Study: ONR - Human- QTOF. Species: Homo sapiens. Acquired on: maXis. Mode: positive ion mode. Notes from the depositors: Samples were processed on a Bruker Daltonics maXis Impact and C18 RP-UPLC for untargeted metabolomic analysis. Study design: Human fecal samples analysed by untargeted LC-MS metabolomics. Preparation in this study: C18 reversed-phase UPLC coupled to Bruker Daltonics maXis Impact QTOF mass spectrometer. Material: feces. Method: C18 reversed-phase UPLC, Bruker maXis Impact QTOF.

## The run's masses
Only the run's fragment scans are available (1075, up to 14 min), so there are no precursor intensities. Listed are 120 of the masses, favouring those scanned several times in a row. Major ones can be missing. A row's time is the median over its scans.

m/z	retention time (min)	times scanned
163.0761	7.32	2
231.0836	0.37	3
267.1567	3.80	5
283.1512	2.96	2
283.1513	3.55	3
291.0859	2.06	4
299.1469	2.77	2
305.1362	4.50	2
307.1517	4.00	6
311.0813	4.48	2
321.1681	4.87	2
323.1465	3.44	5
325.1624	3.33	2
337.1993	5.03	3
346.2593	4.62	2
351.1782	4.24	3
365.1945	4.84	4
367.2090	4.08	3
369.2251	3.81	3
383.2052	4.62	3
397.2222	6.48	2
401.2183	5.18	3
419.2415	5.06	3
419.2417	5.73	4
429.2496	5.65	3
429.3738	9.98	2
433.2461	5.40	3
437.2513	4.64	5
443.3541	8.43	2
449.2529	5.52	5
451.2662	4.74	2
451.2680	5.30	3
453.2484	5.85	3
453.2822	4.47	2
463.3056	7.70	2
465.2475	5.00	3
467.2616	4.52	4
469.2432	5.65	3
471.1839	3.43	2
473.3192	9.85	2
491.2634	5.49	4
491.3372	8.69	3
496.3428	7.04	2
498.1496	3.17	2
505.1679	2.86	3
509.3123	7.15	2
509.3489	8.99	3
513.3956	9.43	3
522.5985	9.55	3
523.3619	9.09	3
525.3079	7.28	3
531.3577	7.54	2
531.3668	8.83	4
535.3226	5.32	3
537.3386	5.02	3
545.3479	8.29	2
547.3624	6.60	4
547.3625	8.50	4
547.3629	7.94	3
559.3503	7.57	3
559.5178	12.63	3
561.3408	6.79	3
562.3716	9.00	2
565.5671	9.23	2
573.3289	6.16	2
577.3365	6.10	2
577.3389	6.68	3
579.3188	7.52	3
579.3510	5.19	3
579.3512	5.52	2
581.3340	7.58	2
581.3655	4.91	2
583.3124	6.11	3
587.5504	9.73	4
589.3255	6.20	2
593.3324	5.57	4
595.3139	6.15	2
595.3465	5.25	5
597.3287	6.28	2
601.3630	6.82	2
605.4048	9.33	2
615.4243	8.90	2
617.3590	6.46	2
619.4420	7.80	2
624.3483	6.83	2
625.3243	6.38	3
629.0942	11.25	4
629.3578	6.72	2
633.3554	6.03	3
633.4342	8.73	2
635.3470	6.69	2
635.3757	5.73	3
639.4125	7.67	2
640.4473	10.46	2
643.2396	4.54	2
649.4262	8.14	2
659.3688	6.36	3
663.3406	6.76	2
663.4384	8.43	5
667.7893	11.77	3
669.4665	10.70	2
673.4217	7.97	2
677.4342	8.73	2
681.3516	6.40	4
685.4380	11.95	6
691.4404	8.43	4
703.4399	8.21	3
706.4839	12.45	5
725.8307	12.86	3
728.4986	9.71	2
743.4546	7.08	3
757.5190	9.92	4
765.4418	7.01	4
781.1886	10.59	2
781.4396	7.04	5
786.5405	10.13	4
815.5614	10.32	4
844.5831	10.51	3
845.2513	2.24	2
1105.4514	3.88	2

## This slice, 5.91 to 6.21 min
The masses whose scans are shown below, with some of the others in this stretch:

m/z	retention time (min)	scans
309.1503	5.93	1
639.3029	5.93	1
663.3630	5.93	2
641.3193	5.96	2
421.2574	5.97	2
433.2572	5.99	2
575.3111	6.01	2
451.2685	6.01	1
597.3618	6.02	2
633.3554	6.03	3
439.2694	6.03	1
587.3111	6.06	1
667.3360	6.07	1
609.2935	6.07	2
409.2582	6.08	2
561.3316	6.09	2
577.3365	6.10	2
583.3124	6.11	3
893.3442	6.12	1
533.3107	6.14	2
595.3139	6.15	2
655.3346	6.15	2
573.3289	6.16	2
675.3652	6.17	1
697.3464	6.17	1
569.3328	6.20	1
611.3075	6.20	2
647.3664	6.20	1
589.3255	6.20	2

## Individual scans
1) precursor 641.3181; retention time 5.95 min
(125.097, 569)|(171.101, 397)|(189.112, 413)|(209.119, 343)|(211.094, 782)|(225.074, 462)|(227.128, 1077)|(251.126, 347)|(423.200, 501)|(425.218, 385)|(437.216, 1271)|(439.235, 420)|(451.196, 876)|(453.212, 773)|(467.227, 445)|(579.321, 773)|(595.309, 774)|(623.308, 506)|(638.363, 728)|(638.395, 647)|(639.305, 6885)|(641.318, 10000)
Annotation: Losses from the precursor: CH2O2 to 595.309. Formula candidates: C32H49O13+, score 0.73; C33H45N4O9+, score 0.17. If right, neutral C32H48O13, [M+H]+. Under C32H49O13+: assigned ions: 623.308 C32H47O12+, 595.309 C31H47O11+, 579.321 C31H47O10+, 467.227 C24H35O9+, 453.212 C23H33O9+, 451.196 C23H31O9+, 439.235 C23H35O8+, 437.216 C23H33O8+, 425.218 C22H33O8+, 423.200 C22H31O8+, 251.126 C14H19O4+, 227.128 C12H19O4+, 225.074 C11H13O5+, 209.119 C12H17O3+, 189.112 C9H17O4+, 171.101 C9H15O3+. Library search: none.

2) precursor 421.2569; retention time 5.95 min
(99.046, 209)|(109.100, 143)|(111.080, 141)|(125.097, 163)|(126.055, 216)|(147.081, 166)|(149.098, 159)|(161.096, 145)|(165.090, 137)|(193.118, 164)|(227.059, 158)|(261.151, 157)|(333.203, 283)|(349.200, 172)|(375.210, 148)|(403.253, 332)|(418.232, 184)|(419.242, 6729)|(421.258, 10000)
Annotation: Likely formula C22H38O6 ([M+Na]+, ion C22H38NaO6+).

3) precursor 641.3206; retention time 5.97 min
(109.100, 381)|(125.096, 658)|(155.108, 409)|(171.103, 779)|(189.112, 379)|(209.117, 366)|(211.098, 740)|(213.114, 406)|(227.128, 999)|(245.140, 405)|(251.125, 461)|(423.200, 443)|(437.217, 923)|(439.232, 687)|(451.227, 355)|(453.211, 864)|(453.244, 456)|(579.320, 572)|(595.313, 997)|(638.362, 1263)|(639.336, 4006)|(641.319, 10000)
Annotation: Losses from the precursor: CH2O2 to 595.313. Formula: undetermined. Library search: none.

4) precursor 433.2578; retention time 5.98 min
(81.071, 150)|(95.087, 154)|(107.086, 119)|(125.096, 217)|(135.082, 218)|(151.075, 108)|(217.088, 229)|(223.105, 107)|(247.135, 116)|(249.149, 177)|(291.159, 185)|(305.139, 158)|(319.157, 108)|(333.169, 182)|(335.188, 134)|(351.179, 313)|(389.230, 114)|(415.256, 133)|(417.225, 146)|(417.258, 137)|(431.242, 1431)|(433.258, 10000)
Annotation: Best ion formula, uncertain: C25H37O6+. (p = 0.59).
Peaks: 433.258 = C25H37O6+ (precursor); 417.225 = C24H33O6+ (loss of CH4); 389.230 = C23H33O5+ (loss of C2H4O); 351.179 = C19H27O6+ (loss of C6H10); 335.188 = C19H27O5+ (loss of C6H10O); 333.169 = C19H25O5+ (loss of C6H12O); 319.157 = C18H23O5+ (loss of C7H14O); 305.139 = C17H21O5+ (loss of C8H16O); 291.159 = C17H23O4+ (loss of C8H14O2); 249.149 = C15H21O3+ (loss of C10H16O3); 247.135 = C15H19O3+ (loss of C10H18O3); 217.088 = C13H13O3+; 151.075 = C9H11O2+; 135.082 = C9H11O+; 107.086 = C8H11+; 95.087 = C7H11+; 81.071 = C6H9+

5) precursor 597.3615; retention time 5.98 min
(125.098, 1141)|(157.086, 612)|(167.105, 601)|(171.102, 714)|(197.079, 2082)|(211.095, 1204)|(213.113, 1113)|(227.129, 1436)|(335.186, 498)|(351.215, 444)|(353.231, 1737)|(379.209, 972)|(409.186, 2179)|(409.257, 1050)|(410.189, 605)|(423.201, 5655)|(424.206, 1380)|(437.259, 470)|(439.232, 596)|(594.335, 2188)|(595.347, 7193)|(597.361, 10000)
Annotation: Best ion formula, uncertain: C30H54NaO10+. (p = 0.56).
Peaks: 597.361 = C30H54NaO10+ (precursor); 439.232 = C21H36NaO8+ (loss of C9H18O2); 423.201 = C20H32NaO8+ (loss of C10H22O2); 409.186 = C19H30NaO8+ (loss of C11H24O2); 379.209 = C19H32NaO6+; 335.186 = C17H28NaO5+; 227.129 = C12H19O4+; 213.113 = C11H17O4+; 171.102 = C9H15O3+; 157.086 = C8H13O3+

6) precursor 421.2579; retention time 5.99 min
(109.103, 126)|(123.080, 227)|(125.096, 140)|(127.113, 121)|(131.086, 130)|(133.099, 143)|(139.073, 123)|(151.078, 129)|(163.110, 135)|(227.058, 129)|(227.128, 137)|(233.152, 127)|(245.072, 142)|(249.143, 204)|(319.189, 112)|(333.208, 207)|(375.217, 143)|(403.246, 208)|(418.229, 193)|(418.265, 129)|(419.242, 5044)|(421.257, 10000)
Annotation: Likely formula C22H38O6 ([M+Na]+, ion C22H38NaO6+).

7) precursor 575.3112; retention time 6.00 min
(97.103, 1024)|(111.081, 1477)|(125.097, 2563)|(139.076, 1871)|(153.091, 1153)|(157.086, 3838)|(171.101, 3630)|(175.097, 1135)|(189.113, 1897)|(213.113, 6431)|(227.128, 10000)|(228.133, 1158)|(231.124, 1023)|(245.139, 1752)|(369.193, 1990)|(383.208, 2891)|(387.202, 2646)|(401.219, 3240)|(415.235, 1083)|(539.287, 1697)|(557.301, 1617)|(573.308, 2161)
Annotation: Best ion formula, uncertain: C28H47O12+.
Peaks: 557.301 = C28H45O11+ (loss of H2O); 539.287 = C28H43O10+ (loss of 2 H2O); 415.235 = C21H35O8+ (loss of C7H12O4); 401.219 = C20H33O8+ (loss of C8H14O4); 387.202 = C19H31O8+ (loss of C9H16O4); 383.208 = C20H31O7+ (loss of C8H16O5); 369.193 = C19H29O7+; 245.139 = C12H21O5+; 231.124 = C11H19O5+; 227.128 = C12H19O4+; 213.113 = C11H17O4+; 189.113 = C9H17O4+; 175.097 = C8H15O4+; 171.101 = C9H15O3+; 157.086 = C8H13O3+; 153.091 = C9H13O2+; 139.076 = C8H11O2+; 111.081 = C7H11O+; 97.103 = C7H13+

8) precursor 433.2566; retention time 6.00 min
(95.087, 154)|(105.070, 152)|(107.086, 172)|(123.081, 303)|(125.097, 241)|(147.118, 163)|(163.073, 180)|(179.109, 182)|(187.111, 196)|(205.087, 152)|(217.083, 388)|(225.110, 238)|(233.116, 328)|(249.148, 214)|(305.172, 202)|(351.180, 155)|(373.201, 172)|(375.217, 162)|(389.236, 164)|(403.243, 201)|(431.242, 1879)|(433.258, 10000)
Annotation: Best ion formula, uncertain: C23H38NaO6+. This scan alone may not settle the call. (p = 0.78).
Candidates for C23H38O6 [M+Na]+, with the chance of each: ornoprostil, CCCCC(C)CC(O)C=CC1C(O)CC(=O)C1CC(=O)CCCCC(=O)OC, p=0.18; other, p=0.82
Peaks: 433.258 = C23H38NaO6+ (precursor); 403.243 = C22H36NaO5+ (loss of CH2O); 373.201 = C20H30NaO5+ (loss of C3H8O); 217.083 = C11H14NaO3+; 205.087 = C12H13O3+; 147.118 = C11H15+; 123.081 = C8H11O+; 107.086 = C8H11+; 105.070 = C8H9+; 95.087 = C7H11+

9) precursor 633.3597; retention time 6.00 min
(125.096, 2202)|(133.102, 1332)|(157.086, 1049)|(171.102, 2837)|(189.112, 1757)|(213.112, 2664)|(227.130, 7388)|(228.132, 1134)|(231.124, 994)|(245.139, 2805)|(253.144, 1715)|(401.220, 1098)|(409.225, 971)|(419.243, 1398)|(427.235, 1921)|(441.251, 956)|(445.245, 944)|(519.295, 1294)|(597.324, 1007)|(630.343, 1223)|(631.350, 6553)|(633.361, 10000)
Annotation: Formula candidates: C35H53O10+, score 0.11. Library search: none.

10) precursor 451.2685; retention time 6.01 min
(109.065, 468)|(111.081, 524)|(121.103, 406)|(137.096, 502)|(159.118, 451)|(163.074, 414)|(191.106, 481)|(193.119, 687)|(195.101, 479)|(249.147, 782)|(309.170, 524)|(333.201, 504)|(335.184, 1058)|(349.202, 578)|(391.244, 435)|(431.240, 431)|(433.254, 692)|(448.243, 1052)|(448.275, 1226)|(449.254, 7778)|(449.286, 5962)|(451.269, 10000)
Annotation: Best ion formula, uncertain: C23H40NaO7+. Another ion of the same compound would help confirm this.

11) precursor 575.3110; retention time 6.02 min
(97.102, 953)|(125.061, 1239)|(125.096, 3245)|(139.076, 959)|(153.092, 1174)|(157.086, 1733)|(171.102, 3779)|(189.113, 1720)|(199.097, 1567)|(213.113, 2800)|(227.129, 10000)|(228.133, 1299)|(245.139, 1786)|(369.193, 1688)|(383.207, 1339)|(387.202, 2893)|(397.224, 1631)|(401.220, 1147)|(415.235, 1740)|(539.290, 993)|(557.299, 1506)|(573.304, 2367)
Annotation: Best ion formula, uncertain: C28H47O12+.
Peaks: 557.299 = C28H45O11+ (loss of H2O); 539.290 = C28H43O10+ (loss of 2 H2O); 415.235 = C21H35O8+ (loss of C7H12O4); 401.220 = C20H33O8+ (loss of C8H14O4); 397.224 = C21H33O7+ (loss of C7H14O5); 387.202 = C19H31O8+ (loss of C9H16O4); 383.207 = C20H31O7+ (loss of C8H16O5); 369.193 = C19H29O7+; 245.139 = C12H21O5+; 227.129 = C12H19O4+; 213.113 = C11H17O4+; 199.097 = C10H15O4+; 189.113 = C9H17O4+; 171.102 = C9H15O3+; 157.086 = C8H13O3+; 153.092 = C9H13O2+; 139.076 = C8H11O2+; 125.061 = C7H9O2+; 97.102 = C7H13+

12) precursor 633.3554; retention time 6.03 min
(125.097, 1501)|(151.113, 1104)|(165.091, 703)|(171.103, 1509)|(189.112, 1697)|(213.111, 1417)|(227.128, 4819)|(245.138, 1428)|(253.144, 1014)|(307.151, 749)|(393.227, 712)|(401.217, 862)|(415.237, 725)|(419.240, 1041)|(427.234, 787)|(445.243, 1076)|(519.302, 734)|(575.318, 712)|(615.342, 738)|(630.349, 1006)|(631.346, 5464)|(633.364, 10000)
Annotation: Losses from the precursor: H2O to 615.342. Formula candidates: C34H53N2O7S+, score 0.14. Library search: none.

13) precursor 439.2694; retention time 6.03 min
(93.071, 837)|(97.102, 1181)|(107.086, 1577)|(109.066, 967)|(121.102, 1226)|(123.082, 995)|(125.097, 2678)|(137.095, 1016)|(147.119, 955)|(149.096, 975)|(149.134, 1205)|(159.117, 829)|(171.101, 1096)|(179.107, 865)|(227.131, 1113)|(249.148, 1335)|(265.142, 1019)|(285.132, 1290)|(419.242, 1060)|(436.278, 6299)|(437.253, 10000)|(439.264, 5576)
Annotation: By mass alone: 149.134 C11H17+, 121.102 C9H13+, 97.102 C7H13+, 93.071 C7H9+. Formula: undetermined. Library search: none.

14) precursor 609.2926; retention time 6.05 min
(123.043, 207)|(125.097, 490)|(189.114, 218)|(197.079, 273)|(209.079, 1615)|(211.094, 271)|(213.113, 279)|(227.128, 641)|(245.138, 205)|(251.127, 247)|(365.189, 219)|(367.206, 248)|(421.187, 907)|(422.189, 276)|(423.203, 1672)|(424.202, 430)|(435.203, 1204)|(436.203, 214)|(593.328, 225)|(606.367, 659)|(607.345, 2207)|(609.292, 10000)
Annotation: Formula: undetermined. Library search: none.

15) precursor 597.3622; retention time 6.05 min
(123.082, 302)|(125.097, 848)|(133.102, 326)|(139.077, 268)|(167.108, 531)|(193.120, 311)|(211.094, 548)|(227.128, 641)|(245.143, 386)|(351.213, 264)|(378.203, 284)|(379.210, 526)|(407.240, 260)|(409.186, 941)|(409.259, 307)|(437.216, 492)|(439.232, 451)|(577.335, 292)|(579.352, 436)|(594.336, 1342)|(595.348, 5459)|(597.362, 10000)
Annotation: Formula candidates: C32H53O10+, score 0.68; C36H53O5S+, score 0.12. If right, neutral C32H52O10, [M+H]+. Under C32H53O10+: assigned ions: 579.352 C32H51O9+, 439.232 C23H35O8+, 437.216 C23H33O8+, 409.259 C23H37O6+, 409.186 C21H29O8+, 407.240 C23H35O6+, 379.210 C21H31O6+, 351.213 C20H31O5+, 227.128 C12H19O4+, 211.094 C11H15O4+, 193.120 C12H17O2+, 167.108 C10H15O2+, 139.077 C8H11O2+, 133.102 C10H13+, 123.082 C8H11O+. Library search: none.

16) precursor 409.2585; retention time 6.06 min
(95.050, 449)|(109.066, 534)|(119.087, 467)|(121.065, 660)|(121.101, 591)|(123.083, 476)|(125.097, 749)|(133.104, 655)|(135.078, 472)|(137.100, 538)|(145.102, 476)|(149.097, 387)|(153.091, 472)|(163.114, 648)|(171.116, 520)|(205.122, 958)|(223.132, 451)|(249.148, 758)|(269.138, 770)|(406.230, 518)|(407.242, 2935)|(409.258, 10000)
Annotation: Best ion formula, uncertain: C23H37O6+. (p = 0.78).
Peaks: 409.258 = C23H37O6+ (precursor); 269.138 = C14H21O5+ (loss of C9H16O); 249.148 = C15H21O3+ (loss of C8H16O3); 223.132 = C13H19O3+ (loss of C10H18O3); 205.122 = C13H17O2+; 171.116 = C13H15+; 153.091 = C9H13O2+; 149.097 = C10H13O+; 145.102 = C11H13+; 121.101 = C9H13+; 121.065 = C8H9O+; 119.087 = C9H11+; 109.066 = C7H9O+; 95.050 = C6H7O+

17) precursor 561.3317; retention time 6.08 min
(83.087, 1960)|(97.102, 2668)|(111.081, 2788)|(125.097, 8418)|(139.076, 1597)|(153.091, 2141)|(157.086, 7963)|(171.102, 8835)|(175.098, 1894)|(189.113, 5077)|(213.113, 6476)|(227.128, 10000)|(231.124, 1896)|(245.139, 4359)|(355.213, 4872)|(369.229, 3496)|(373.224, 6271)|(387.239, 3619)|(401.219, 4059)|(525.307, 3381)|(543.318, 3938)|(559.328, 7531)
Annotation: Losses from the precursor: H2O to 543.318, 2 H2O to 525.307. By mass alone: 97.102 C7H13+, 83.087 C6H11+. Formula candidates: C28H49O11+, score 0.26; C34H45N2O5+, score 0.14. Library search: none.

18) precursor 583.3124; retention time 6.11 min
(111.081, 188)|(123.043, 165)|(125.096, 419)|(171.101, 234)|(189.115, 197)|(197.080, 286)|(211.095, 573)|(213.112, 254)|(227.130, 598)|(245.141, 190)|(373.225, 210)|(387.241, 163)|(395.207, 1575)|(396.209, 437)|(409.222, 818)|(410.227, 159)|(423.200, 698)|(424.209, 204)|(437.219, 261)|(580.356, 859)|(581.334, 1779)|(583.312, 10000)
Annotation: Best ion formula, uncertain: C28H48NaO11+. Another ion of the same compound would help confirm this. (p = 0.74).
Peaks: 583.312 = C28H48NaO11+ (precursor); 437.219 = C21H34NaO8+ (loss of C7H14O3); 423.200 = C20H32NaO8+ (loss of C8H16O3); 387.241 = C20H35O7+ (loss of C8H13NaO4); 373.225 = C19H33O7+; 227.130 = C12H19O4+; 111.081 = C7H11O+

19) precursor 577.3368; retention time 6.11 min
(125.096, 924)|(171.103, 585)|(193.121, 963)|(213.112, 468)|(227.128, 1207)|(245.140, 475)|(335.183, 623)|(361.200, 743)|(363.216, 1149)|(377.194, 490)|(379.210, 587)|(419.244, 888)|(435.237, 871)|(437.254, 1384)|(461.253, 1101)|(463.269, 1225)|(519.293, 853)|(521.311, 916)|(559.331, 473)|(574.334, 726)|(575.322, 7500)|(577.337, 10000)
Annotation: Formula candidates: C32H49O9+, score 0.13. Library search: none.

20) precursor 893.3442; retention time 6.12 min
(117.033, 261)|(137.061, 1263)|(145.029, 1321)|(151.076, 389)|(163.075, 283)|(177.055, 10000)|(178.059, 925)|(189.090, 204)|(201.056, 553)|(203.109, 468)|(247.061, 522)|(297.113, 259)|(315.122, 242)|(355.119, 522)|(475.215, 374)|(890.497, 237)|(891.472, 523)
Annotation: Likely formula C50H52O15 ([M+H]+, ion C50H53O15+). (p = 0.80).
Peaks: 247.061 = C13H11O5+; 203.109 = C13H15O2+; 201.056 = C12H9O3+; 177.055 = C10H9O3+; 145.029 = C9H5O2+; 137.061 = C8H9O2+

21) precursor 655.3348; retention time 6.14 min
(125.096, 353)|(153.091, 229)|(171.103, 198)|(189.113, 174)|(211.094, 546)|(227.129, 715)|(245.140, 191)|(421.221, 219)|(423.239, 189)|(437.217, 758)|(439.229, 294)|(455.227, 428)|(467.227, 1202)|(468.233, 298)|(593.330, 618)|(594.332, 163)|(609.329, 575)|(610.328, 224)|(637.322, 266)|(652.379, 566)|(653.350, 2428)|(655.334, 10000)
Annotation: Best ion formula, uncertain: C31H52NaO13+. (p = 0.56).
Peaks: 655.334 = C31H52NaO13+ (precursor); 637.322 = C31H50NaO12+ (loss of H2O); 609.329 = C30H50NaO11+ (loss of CH2O2); 593.330 = C30H50NaO10+ (loss of CH2O3); 245.140 = C12H21O5+; 227.129 = C12H19O4+; 189.113 = C9H17O4+; 171.103 = C9H15O3+; 153.091 = C9H13O2+

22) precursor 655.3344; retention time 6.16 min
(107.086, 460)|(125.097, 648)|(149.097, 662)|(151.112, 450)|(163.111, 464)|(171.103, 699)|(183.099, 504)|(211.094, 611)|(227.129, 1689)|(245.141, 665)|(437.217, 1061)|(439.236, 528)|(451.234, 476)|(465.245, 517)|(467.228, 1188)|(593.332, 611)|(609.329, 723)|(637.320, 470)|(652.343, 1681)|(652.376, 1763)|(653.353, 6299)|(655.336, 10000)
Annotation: Best ion formula, uncertain: C31H52NaO13+. Another ion of the same compound would help confirm this.

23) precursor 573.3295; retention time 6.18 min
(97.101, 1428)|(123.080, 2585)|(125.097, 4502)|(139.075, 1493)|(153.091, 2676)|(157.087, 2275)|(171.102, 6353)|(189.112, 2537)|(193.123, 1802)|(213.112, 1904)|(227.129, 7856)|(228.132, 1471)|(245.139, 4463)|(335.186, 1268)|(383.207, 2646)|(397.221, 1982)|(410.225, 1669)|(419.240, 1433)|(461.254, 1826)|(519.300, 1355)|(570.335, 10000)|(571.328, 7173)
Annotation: Losses from the precursor: 3 H2O to 519.300. By mass alone: 97.101 C7H13+. Formula: undetermined. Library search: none.

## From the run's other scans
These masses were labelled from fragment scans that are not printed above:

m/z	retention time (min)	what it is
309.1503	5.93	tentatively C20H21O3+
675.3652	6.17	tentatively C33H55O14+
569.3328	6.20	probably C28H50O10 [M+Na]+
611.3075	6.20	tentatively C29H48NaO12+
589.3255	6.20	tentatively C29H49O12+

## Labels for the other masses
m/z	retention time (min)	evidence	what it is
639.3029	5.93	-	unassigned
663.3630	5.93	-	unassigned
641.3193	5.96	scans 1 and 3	unassigned
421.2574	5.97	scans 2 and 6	probably C22H38O6 [M+Na]+
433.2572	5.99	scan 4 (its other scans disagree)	tentatively C25H37O6+
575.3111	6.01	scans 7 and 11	tentatively C28H47O12+
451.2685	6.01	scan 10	tentatively C23H40NaO7+
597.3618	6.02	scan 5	tentatively C30H54NaO10+
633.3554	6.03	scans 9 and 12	unassigned
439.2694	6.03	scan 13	unassigned
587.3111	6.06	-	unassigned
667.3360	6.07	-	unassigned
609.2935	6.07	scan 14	unassigned
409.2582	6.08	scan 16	tentatively C23H37O6+
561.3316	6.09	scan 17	unassigned
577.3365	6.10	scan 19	unassigned
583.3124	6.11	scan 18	tentatively C28H48NaO11+
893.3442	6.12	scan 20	probably C50H52O15 [M+H]+
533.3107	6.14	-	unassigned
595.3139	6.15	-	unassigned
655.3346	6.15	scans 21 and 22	tentatively C31H52NaO13+
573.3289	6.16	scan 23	unassigned
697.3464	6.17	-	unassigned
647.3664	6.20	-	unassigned